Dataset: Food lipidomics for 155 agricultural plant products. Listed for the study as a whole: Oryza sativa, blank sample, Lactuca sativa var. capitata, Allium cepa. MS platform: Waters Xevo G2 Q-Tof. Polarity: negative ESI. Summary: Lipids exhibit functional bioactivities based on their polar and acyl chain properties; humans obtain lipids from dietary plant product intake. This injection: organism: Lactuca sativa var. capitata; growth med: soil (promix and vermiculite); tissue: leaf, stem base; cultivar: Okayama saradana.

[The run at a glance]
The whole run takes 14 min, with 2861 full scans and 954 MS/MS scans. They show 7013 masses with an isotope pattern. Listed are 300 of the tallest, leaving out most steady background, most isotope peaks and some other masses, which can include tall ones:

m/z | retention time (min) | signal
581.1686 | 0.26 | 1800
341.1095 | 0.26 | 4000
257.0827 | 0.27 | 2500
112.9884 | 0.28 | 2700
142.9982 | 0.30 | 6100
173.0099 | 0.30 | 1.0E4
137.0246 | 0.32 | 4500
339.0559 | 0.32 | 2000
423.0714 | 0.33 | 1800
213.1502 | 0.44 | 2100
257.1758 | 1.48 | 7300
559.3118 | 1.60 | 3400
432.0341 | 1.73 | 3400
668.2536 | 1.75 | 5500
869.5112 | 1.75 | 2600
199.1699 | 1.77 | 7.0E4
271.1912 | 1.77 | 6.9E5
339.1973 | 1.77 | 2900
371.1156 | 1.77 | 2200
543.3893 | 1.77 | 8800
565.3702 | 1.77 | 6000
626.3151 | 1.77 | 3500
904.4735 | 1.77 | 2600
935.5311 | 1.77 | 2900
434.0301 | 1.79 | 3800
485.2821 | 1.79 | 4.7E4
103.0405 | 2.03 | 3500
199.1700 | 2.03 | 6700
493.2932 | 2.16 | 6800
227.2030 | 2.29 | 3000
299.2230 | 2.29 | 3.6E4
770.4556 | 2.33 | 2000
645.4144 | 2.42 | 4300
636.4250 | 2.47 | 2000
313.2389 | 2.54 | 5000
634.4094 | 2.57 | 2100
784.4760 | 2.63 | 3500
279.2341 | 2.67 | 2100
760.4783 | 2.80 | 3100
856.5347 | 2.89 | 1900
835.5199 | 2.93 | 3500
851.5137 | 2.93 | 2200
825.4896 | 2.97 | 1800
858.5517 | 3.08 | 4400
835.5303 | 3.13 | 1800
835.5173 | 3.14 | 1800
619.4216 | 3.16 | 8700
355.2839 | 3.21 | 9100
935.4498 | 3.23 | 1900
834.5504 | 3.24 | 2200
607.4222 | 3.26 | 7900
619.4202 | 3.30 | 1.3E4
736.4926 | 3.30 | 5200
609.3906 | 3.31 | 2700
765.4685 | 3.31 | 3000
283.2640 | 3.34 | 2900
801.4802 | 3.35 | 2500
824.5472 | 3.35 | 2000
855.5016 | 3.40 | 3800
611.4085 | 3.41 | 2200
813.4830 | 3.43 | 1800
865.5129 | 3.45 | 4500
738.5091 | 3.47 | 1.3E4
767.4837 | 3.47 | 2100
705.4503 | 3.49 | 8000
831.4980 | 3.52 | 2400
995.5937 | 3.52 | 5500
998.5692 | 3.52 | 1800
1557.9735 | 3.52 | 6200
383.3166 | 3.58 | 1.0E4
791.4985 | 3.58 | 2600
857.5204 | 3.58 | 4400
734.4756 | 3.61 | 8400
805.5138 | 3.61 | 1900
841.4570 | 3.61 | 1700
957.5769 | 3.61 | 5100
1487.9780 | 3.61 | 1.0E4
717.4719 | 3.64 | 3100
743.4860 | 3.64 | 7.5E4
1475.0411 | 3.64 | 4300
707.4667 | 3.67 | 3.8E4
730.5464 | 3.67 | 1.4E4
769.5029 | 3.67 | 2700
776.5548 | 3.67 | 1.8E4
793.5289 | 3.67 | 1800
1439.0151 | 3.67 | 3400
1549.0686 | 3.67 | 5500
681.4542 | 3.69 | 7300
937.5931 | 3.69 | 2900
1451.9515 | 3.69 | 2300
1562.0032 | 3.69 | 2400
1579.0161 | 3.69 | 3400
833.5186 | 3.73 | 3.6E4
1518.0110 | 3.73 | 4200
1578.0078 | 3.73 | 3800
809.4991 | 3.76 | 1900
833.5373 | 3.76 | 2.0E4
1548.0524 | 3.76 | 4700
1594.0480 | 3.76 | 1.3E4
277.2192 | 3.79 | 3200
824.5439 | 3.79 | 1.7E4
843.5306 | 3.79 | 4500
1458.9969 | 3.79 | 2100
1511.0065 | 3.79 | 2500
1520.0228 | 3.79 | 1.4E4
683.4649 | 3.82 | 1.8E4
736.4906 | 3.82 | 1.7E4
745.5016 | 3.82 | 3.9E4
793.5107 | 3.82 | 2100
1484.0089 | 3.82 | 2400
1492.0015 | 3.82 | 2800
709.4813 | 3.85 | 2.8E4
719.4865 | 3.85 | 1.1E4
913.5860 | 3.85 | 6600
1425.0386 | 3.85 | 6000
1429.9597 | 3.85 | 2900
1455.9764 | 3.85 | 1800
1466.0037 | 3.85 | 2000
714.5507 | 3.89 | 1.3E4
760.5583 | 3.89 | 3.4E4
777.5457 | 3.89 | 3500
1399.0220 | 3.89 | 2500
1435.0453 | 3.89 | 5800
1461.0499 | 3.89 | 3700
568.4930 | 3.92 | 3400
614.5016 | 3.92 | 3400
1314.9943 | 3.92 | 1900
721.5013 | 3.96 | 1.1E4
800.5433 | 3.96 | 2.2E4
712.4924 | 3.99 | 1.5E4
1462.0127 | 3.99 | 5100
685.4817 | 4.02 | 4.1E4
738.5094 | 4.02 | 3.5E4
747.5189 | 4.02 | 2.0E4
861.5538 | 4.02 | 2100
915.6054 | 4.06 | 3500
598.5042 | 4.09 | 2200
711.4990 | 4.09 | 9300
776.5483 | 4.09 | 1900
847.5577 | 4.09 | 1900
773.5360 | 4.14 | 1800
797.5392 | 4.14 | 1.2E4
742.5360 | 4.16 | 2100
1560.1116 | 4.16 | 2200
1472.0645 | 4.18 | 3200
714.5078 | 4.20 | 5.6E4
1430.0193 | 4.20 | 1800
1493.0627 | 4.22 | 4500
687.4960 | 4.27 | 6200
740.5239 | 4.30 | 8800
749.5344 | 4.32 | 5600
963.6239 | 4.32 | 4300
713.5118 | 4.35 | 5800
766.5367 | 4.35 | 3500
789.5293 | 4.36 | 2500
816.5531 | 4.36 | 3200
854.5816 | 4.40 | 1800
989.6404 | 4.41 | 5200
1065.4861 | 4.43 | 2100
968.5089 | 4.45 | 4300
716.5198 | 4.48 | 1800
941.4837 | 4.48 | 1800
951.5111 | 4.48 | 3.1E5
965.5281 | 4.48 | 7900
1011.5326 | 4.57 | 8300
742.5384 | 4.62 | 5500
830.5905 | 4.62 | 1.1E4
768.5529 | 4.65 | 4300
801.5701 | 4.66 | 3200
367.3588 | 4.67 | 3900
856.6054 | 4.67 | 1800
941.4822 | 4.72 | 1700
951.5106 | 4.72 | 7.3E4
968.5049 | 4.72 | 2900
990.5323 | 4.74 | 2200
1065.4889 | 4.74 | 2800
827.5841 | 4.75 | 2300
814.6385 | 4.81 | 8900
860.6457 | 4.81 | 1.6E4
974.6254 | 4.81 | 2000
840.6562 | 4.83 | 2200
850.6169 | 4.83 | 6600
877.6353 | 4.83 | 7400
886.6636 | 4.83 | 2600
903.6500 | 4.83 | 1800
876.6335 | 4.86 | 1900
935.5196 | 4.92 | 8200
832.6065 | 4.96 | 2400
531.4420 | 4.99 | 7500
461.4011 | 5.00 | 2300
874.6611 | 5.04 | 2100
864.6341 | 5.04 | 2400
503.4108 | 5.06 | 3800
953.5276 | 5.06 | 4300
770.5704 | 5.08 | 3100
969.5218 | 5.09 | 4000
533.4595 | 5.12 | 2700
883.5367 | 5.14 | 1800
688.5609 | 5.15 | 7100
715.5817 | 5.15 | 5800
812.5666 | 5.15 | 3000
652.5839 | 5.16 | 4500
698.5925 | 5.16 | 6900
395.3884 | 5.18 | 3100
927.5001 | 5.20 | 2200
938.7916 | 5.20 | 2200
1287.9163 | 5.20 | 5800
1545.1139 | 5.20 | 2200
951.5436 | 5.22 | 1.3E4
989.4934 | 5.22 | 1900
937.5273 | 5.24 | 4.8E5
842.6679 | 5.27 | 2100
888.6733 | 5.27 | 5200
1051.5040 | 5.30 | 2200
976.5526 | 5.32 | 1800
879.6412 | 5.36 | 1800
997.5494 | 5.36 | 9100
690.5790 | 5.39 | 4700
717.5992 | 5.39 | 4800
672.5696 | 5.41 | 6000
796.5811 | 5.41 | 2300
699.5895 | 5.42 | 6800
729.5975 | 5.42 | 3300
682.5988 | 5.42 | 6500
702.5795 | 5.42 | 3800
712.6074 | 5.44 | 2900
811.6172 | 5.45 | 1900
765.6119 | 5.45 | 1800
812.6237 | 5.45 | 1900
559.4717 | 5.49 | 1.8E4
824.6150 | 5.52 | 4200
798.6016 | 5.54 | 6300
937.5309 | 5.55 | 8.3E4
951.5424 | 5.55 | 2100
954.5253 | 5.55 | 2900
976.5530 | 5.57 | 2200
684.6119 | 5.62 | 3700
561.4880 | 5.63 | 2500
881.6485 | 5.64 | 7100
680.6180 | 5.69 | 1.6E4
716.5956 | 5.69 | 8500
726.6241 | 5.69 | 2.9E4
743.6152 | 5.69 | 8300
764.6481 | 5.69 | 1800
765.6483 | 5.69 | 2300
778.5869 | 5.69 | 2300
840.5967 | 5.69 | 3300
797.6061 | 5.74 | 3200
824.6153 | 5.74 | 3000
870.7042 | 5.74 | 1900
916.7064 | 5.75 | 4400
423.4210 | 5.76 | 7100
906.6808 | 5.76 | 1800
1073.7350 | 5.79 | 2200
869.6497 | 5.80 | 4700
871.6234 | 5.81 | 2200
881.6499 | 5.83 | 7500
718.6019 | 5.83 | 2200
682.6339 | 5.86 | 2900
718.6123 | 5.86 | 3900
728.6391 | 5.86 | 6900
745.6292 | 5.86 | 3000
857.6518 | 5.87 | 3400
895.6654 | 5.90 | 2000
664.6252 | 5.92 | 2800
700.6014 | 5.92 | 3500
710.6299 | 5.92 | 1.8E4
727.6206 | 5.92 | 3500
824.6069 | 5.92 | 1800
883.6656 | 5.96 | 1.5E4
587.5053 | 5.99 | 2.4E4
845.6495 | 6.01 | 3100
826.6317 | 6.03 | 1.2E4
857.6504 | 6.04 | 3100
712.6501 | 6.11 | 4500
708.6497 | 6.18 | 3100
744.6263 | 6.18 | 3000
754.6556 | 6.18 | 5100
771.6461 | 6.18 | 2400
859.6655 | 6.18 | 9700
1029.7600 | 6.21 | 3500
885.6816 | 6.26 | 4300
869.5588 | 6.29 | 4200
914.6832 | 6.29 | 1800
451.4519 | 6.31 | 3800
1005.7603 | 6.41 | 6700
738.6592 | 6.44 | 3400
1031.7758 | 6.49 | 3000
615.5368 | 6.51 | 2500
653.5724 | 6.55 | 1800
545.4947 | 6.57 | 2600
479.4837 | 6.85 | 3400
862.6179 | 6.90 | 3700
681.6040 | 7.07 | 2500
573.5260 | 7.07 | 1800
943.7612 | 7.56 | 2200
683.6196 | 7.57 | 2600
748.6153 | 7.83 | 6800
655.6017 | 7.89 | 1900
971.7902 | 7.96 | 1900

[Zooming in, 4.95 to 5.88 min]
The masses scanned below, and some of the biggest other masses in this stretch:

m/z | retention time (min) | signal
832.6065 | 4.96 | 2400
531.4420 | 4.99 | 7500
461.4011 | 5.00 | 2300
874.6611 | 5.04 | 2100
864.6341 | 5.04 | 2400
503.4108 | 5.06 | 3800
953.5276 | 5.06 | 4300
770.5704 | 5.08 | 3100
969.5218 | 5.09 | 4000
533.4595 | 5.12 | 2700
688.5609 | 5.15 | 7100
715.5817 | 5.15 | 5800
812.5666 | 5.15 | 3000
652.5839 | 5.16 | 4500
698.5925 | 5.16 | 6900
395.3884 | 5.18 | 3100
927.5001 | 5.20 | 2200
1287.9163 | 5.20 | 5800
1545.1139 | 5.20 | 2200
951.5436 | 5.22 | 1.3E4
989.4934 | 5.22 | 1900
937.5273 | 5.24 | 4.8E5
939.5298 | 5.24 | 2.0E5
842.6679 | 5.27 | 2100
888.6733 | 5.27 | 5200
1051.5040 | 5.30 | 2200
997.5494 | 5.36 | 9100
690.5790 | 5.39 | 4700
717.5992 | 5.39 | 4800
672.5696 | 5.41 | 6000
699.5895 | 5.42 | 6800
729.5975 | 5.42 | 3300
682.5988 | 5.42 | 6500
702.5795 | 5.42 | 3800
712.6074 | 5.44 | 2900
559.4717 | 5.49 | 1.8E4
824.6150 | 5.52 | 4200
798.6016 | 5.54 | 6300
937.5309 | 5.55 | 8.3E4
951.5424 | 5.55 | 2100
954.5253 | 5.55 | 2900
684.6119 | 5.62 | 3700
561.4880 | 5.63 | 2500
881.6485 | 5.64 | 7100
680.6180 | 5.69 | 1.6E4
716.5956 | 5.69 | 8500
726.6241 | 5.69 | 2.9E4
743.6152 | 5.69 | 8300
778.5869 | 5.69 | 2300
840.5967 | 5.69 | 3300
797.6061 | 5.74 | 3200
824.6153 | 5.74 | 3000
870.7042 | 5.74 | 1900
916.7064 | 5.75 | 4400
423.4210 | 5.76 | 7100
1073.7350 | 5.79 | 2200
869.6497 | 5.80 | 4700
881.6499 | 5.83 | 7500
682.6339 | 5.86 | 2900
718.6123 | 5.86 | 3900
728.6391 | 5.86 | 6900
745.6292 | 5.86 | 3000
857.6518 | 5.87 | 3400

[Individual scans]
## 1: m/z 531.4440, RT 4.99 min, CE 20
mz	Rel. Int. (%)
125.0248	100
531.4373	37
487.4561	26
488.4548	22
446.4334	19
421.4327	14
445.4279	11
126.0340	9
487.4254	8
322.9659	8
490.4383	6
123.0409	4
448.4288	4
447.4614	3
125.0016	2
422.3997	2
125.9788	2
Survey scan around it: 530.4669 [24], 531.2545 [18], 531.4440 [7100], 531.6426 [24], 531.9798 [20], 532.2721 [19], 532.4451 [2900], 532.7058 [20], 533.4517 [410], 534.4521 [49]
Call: Best ion formula, uncertain: C34H59O4-. A better scan would help confirm this. (p = 0.72).
Fragment ions: 531.4373 = C34H59O4- precursor; 125.0248 = C6H5O3-

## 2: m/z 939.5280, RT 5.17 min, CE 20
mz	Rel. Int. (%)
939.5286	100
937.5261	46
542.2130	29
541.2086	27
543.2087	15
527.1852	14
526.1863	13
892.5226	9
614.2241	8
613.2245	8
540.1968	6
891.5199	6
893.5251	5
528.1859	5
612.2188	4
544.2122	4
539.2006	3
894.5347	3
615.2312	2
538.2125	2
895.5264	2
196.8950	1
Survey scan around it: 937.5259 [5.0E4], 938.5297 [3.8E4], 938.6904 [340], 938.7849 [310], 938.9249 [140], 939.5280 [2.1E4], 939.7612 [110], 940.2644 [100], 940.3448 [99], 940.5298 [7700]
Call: Mass differences fit CH2O2 to 893.5251, CH4S to 891.5199. No formula scored well. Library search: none.

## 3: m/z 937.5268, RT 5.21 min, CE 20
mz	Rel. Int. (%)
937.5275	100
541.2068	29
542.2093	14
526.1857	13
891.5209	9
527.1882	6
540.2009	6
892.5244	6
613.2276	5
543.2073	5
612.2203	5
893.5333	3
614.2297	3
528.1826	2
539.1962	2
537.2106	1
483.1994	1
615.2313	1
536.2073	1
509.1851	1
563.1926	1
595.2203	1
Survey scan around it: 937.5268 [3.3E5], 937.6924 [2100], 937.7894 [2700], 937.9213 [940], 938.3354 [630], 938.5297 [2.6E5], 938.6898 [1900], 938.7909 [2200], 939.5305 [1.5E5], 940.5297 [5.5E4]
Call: Mass differences fit CO2 to 893.5333, CH2O2 to 891.5209. No formula scored well. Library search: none.

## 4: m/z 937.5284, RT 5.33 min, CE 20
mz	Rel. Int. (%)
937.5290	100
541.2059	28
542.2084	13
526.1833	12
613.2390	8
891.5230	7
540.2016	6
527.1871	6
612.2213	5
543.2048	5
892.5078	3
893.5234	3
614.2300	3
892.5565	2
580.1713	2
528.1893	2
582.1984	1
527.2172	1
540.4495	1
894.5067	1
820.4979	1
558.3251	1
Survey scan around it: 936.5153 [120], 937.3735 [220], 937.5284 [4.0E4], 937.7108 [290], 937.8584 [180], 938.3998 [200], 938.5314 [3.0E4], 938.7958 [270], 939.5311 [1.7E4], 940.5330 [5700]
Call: Mass differences fit CH3NO to 892.5078, CH2O2 to 891.5230. No formula scored well. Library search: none.

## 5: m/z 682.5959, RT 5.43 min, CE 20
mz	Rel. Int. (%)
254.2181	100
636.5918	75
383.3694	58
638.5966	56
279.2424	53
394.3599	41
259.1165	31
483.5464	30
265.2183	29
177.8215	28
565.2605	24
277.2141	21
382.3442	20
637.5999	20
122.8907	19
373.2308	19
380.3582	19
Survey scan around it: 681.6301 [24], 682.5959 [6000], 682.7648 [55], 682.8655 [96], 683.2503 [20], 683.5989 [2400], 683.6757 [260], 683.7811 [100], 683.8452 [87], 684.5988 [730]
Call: Best ion formula, uncertain: C41H80NO6-. Some main peaks are unassigned, so the spectrum may be mixed.

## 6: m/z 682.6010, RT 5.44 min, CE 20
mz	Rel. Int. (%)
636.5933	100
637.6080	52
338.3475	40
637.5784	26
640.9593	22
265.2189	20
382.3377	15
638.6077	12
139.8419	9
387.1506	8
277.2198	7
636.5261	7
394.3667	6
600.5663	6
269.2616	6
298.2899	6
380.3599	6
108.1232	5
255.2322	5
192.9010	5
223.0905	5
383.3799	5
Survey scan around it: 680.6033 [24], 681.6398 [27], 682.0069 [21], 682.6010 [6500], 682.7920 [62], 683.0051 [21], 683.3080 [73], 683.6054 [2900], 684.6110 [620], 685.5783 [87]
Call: Best ion formula, uncertain: C41H80NO6-. (p = 0.65).
Fragment ions: 638.6077 = C40H80NO4- loss of CO2; 637.5784 = C40H77O5- loss of CH3NO; 636.5933 = C40H78NO4- loss of CH2O2; 394.3667 = C25H48NO2-; 265.2189 = C17H29O2-; 255.2322 = C16H31O2-

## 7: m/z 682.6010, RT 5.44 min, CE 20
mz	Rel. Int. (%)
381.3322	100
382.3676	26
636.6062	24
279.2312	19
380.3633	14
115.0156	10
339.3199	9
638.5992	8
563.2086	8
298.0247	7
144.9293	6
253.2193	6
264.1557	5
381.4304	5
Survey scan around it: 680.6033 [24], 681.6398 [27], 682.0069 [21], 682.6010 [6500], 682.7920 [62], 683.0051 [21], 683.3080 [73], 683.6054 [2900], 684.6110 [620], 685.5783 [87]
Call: Best ion formula, uncertain: C41H80NO6-. A better scan would help confirm this. Some main peaks are unassigned, so the spectrum may be mixed.

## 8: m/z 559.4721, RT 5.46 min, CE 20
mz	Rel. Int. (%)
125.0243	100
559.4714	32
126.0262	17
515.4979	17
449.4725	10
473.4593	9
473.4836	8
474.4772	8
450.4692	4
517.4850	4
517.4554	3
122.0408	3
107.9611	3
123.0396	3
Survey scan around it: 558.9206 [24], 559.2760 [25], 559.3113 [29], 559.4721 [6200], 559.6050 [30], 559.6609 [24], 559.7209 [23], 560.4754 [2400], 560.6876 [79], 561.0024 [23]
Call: Likely formula C36H64O4 ([M-H]-, ion C36H63O4-). (p = 0.96).
Fragment ions: 559.4714 = C36H63O4- precursor; 125.0243 = C6H5O3-
Candidates for C36H64O4 [M-H]-, with the chance of each: 19% CCCCCCCCCCCCCCCCCCCCCCCCCCCCCC(=O)c1c(O)cc(O)cc1O (in silico); 81% other

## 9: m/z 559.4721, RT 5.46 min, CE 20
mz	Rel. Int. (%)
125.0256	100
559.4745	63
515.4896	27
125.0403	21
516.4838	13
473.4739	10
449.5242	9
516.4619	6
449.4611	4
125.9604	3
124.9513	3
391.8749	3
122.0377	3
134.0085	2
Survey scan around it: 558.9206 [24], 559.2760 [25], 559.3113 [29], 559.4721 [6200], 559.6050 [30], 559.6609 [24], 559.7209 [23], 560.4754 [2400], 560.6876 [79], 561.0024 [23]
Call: Likely formula C36H64O4 ([M-H]-, ion C36H63O4-). A better scan would help confirm this. (p = 0.87).
Fragment ions: 559.4745 = C36H63O4- precursor; 473.4739 = C33H61O- loss of C3H2O3; 125.0256 = C6H5O3-
Candidates for C36H64O4 [M-H]-, with the chance of each: 15% CCCCCCCCCCCCCCCCCCCCCCCCCCCCCC(=O)c1c(O)cc(O)cc1O (in silico); 85% other

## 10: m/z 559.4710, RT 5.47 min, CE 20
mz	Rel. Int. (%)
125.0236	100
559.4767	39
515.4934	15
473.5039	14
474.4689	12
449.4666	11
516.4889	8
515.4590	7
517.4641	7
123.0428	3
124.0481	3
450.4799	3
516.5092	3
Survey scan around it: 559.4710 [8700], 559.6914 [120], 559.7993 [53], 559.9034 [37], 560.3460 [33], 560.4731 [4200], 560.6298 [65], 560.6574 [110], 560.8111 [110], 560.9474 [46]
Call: Likely formula C36H64O4 ([M-H]-, ion C36H63O4-). (p = 0.90).
Fragment ions: 559.4767 = C36H63O4- precursor; 517.4641 = C34H61O3- loss of C2H2O; 125.0236 = C6H5O3-
Candidates for C36H64O4 [M-H]-, with the chance of each: 18% CCCCCCCCCCCCCCCCCCCCCCCCCCCCCC(=O)c1c(O)cc(O)cc1O (in silico); 82% other

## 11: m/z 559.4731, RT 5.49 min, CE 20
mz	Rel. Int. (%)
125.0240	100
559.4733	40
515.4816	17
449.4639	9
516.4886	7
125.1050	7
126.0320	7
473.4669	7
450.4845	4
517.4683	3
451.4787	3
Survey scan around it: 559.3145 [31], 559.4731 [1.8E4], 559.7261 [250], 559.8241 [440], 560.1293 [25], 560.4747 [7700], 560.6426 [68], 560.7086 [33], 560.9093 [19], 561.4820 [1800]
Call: Likely formula C36H64O4 ([M-H]-, ion C36H63O4-). A better scan would help confirm this. (p = 0.86).
Fragment ions: 559.4733 = C36H63O4- precursor; 515.4816 = C35H63O2- loss of CO2; 125.0240 = C6H5O3-
Candidates for C36H64O4 [M-H]-, with the chance of each: 15% CCCCCCCCCCCCCCCCCCCCCCCCCCCCCC(=O)c1c(O)cc(O)cc1O (in silico); 85% other

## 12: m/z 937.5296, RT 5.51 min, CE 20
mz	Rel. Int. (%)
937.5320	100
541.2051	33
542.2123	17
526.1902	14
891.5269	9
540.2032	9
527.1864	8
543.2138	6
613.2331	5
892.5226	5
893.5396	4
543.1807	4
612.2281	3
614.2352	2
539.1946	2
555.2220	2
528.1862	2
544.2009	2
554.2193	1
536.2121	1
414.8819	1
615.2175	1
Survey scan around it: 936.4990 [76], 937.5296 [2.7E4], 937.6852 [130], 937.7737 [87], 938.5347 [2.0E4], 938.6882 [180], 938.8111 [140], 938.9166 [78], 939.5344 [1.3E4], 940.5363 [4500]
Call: Mass differences fit CO2 to 893.5396, CH2O2 to 891.5269. No formula scored well. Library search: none.

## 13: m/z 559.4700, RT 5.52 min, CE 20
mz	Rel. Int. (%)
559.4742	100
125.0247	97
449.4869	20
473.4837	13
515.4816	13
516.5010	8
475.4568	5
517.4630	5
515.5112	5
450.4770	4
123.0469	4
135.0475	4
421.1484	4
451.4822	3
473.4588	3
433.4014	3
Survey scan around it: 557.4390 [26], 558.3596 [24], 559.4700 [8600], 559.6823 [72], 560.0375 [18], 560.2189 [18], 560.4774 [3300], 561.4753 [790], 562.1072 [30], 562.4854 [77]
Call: Likely formula C36H64O4 ([M-H]-, ion C36H63O4-). (p = 0.88).
Fragment ions: 559.4742 = C36H63O4- precursor; 517.4630 = C34H61O3- loss of C2H2O; 515.4816 = C35H63O2- loss of CO2; 125.0247 = C6H5O3-
Candidates for C36H64O4 [M-H]-, with the chance of each: 12% CCCCCCCCCCCCCCCCCCCCCCCCCCCCCC(=O)c1c(O)cc(O)cc1O (in silico); 88% other

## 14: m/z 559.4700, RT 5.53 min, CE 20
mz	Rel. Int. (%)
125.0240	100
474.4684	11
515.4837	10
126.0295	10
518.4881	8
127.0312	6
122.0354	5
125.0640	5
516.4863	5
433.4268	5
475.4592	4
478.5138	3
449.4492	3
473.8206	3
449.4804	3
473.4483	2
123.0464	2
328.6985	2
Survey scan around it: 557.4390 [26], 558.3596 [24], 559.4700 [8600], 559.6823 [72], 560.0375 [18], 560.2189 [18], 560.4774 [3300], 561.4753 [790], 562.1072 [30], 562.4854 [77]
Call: Likely formula C36H64O4 ([M-H]-, ion C36H63O4-). A better scan would help confirm this. (p = 0.89).
Fragment ions: 515.4837 = C35H63O2- loss of CO2; 125.0240 = C6H5O3-
Candidates for C36H64O4 [M-H]-, with the chance of each: 17% CCCCCCCCCCCCCCCCCCCCCCCCCCCCCC(=O)c1c(O)cc(O)cc1O (in silico); 83% other

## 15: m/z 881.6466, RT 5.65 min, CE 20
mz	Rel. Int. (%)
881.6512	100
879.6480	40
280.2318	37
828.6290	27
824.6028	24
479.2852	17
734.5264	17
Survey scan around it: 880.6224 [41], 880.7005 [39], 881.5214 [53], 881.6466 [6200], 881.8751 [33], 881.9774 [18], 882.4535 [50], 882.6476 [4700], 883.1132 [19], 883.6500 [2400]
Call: Best ion formula, uncertain: C54H89O9-. A better scan would help confirm this.

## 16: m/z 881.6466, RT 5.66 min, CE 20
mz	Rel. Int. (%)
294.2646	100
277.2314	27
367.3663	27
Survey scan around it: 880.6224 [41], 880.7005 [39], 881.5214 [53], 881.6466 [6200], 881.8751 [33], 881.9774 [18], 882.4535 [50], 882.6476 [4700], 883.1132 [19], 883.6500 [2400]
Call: Best ion formula, uncertain: C54H89O9-. A better scan would help confirm this. Some main peaks are unassigned, so the spectrum may be mixed.

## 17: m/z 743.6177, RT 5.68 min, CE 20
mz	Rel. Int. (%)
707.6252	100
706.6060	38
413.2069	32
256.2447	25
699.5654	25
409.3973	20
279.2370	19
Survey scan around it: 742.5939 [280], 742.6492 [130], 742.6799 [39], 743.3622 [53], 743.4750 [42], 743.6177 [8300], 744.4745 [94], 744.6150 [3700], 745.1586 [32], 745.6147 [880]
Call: Best ion formula, uncertain: C47H83O6-. A better scan would help confirm this.

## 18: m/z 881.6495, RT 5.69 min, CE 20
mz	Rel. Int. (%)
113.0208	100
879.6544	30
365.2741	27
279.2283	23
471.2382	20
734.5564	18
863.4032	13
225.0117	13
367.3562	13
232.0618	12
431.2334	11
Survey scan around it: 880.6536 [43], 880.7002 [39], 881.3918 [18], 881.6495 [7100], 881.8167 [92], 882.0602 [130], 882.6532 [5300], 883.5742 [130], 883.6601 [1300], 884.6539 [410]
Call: Best ion formula, uncertain: C54H89O9-. A better scan would help confirm this. Some main peaks are unassigned, so the spectrum may be mixed.

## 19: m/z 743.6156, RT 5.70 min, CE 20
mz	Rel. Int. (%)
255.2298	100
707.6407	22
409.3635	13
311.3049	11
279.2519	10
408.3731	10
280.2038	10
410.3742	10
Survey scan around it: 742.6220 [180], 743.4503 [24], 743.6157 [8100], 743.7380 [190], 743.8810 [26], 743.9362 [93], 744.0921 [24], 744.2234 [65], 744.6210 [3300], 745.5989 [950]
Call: Best ion formula, uncertain: C47H83O6-. A better scan would help confirm this. Some main peaks are unassigned, so the spectrum may be mixed.

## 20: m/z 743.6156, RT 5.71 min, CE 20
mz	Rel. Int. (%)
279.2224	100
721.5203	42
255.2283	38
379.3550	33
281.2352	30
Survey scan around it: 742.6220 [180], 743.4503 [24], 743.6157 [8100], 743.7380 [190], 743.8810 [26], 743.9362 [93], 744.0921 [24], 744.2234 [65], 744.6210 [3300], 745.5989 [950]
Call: Best ion formula, uncertain: C47H83O6-. A better scan would help confirm this. Some main peaks are unassigned, so the spectrum may be mixed.

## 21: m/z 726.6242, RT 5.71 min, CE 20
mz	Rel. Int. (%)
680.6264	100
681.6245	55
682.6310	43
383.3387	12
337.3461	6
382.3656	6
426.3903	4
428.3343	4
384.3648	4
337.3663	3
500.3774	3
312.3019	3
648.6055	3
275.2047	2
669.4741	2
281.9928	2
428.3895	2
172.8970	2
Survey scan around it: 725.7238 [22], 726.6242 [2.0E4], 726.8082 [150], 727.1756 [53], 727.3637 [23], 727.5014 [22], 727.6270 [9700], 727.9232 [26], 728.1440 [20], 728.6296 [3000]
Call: The ion is C43H84NO7-. (p = 1.00). Likely class: Sphingolipids.
Fragment ions: 682.6310 = C42H84NO5- loss of CO2; 382.3656 = C24H48NO2-; 337.3461 = C23H45O-

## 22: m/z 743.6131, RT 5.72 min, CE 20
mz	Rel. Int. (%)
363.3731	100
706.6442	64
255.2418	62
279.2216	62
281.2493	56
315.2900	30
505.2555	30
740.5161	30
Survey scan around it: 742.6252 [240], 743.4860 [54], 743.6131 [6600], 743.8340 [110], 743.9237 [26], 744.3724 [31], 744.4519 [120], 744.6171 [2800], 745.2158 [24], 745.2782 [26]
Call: Appears at about the same time as scan 21, and together they fit one molecule, C42H83NO5, as [M+HCOO]- there and [M+NO3]- here. Without that clue: Best ion formula, uncertain: C47H83O6-. A better scan would help confirm this. Some main peaks are unassigned, so the spectrum may be mixed.

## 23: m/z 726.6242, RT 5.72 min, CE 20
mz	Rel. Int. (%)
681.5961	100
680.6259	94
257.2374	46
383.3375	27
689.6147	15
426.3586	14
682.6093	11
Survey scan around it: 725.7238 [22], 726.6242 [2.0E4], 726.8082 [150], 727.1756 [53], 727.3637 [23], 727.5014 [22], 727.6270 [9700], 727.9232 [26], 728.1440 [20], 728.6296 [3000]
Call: Best ion formula, uncertain: C43H84NO7-. (p = 0.81). Likely class: Sphingolipids.
Fragment ions: 426.3586 = C25H48NO4-

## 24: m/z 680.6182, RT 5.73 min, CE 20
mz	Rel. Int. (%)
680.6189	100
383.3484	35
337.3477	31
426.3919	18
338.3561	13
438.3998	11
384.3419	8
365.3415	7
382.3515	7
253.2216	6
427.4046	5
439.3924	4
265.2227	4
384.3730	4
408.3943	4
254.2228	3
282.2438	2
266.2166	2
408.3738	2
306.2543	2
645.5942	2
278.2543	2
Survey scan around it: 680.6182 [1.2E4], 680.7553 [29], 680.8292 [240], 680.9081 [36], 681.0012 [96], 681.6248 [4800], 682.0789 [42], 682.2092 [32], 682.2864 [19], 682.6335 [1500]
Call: Elutes with scan 21, and together they fit one molecule, C42H83NO5, as [M+HCOO]- there and [M-H]- here. So this ion is probably C42H82NO5-.
Fragment ions: 680.6189 = C42H82NO5- precursor; 426.3919 = C26H52NO3-; 365.3415 = C24H45O2-; 337.3477 = C23H45O-; 282.2438 = C17H32NO2-

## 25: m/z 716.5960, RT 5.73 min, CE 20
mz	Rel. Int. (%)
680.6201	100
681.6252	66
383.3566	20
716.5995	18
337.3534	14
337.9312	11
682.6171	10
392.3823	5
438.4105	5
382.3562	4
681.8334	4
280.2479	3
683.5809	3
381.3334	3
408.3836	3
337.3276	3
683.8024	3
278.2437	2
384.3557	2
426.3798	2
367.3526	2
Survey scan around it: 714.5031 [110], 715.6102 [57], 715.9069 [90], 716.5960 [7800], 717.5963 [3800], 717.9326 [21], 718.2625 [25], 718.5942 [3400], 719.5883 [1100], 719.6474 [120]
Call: Appears at about the same time as scan 21, and together they fit one molecule, C42H83NO5, as [M+HCOO]- there and [M+Cl]- here. Probably Cer 42:1;O4, C42H83NO5, as [M+Cl]-. This ion alone may not settle the call. (p = 0.82).
Fragment ions: 716.5995 = C42H83ClNO5- precursor; 680.6201 = C42H82NO5- loss of HCl

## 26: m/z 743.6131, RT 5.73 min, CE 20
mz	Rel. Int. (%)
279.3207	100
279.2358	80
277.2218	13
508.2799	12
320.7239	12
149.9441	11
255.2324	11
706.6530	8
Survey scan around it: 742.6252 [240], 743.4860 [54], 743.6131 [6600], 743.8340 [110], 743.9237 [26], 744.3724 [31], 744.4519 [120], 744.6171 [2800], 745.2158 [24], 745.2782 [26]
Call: Comes out with scan 25, and together they fit one molecule, C42H83NO5, as [M+Cl]- there and [M+NO3]- here. From this scan alone: Best ion formula, uncertain: C47H83O6-. A better scan would help confirm this. Some main peaks are unassigned, so the spectrum may be mixed.

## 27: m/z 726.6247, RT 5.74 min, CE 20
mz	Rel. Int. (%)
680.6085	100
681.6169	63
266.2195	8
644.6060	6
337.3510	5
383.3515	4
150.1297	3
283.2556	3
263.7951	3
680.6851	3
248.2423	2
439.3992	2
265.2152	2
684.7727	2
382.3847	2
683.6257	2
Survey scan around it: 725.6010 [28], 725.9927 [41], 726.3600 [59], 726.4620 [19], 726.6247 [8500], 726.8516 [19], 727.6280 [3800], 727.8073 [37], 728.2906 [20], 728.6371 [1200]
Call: Appears at about the same time as scan 25, and the two masses fit one molecule, C42H83NO5, as [M+Cl]- there and [M+HCOO]- here. That would make the ion C43H84NO7-.

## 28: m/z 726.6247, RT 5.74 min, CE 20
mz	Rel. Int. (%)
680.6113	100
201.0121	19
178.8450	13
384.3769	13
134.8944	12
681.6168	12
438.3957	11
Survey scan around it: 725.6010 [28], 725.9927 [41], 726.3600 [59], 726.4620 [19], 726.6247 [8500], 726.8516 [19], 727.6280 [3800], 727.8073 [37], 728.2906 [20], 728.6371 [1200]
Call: Elutes with scan 25, and together they fit one molecule, C42H83NO5, as [M+Cl]- there and [M+HCOO]- here. So this ion is probably C43H84NO7-.

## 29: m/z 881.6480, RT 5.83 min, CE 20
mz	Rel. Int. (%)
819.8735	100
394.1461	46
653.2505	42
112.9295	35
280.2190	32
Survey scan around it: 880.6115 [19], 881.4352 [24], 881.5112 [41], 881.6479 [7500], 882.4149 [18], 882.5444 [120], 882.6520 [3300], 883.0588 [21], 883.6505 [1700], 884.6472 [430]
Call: Best ion formula, uncertain: C54H89O9-. A better scan would help confirm this. Some main peaks are unassigned, so the spectrum may be mixed.

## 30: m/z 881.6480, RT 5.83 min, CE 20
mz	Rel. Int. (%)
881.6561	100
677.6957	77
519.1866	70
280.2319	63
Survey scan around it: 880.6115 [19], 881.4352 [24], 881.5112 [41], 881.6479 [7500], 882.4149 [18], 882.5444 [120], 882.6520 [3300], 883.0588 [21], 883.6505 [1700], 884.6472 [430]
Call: Best ion formula, uncertain: C54H89O9-. A better scan would help confirm this.

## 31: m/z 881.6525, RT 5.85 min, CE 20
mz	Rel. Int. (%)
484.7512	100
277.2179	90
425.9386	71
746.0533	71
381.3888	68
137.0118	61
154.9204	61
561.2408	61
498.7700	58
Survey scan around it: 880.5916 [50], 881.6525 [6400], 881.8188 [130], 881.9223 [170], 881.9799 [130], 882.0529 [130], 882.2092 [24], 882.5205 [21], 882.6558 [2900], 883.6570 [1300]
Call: Best ion formula, uncertain: C54H89O9-. Some main peaks are unassigned, so the spectrum may be mixed.

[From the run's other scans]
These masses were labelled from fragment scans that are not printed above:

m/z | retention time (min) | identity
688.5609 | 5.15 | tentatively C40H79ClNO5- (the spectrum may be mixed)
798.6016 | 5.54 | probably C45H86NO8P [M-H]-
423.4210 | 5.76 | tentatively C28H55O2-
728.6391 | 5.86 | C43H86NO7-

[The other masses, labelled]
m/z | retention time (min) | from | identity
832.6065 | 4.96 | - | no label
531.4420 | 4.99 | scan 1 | tentatively C34H59O4-
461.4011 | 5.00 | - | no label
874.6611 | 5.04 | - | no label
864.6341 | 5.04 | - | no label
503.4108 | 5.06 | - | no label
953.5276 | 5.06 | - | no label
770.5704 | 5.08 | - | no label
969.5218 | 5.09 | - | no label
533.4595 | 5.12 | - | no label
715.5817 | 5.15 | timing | probably [M+NO3]- of the molecule that gives 688.5609 (tentatively C40H79NO5)
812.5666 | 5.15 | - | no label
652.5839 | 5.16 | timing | probably [M-H]- of the molecule that gives 688.5609 (tentatively C40H79NO5)
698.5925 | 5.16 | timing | probably [M+HCOO]- of the molecule that gives 688.5609 (tentatively C40H79NO5)
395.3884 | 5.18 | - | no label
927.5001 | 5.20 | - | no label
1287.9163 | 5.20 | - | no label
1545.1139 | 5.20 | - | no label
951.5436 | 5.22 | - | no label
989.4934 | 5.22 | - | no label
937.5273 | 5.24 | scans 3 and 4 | no label
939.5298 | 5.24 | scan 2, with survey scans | probably an isotope peak of 937.5273
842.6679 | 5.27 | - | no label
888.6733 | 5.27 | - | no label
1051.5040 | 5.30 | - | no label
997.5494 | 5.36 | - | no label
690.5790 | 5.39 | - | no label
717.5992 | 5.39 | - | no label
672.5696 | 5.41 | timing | probably [M+Cl]- of the molecule that gives 682.5988 (tentatively C40H79NO4)
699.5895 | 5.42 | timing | probably [M+NO3]- of the molecule that gives 682.5988 (tentatively C40H79NO4)
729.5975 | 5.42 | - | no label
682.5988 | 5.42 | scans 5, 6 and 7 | tentatively C41H80NO6- (the spectrum may be mixed), which with 672.5696 and 699.5895 fits [M+HCOO]- of C40H79NO4
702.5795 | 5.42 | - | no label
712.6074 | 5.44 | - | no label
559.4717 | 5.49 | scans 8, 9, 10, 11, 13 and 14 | probably C36H64O4 [M-H]-
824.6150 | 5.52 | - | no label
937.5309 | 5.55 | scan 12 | no label
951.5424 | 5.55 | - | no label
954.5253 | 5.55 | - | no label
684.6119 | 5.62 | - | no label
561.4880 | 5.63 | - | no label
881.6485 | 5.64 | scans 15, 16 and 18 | tentatively C54H89O9-
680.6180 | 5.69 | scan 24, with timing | probably [M-H]- of the molecule that gives 716.5956 (likely Cer 42:1;O4)
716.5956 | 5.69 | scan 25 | likely Cer 42:1;O4, C42H83NO5 [M+Cl]-
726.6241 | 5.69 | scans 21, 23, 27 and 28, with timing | probably [M+HCOO]- of the molecule that gives 716.5956 (likely Cer 42:1;O4)
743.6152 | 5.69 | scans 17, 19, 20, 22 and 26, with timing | tentatively C47H83O6-, though it may just be [M+NO3]- of the molecule that gives 716.5956 (likely Cer 42:1;O4)
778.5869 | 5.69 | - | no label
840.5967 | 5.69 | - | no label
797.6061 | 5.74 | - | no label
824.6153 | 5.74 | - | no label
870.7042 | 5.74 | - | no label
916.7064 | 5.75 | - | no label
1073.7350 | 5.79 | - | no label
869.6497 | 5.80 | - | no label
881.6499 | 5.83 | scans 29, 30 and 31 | tentatively C54H89O9- (the spectrum may be mixed)
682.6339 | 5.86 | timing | probably [M-H]- of the molecule that gives 728.6391 (C42H85NO5)
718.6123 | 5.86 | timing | probably [M+Cl]- of the molecule that gives 728.6391 (C42H85NO5)
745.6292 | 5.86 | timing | probably [M+NO3]- of the molecule that gives 728.6391 (C42H85NO5)
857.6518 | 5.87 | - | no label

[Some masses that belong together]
- At 5.15 min, 4 masses probably come from one molecule, C40H79NO5: 688.5609 [M+Cl]-, 652.5839 [M-H]-, 698.5925 [M+HCOO]- and 715.5817 [M+NO3]-.
- At 5.42 min, 3 masses probably come from one molecule, C40H79NO4: 682.5988 [M+HCOO]-, 672.5696 [M+Cl]- and 699.5895 [M+NO3]-.
- At 5.69 min, 3 masses probably come from one molecule, likely Cer 42:1;O4 (C42H83NO5): 716.5956 [M+Cl]-, 680.6180 [M-H]- and 726.6241 [M+HCOO]-.
- At 5.86 min, 4 masses probably come from one molecule, C42H85NO5: 728.6391 [M+HCOO]-, 682.6339 [M-H]-, 718.6123 [M+Cl]- and 745.6292 [M+NO3]-.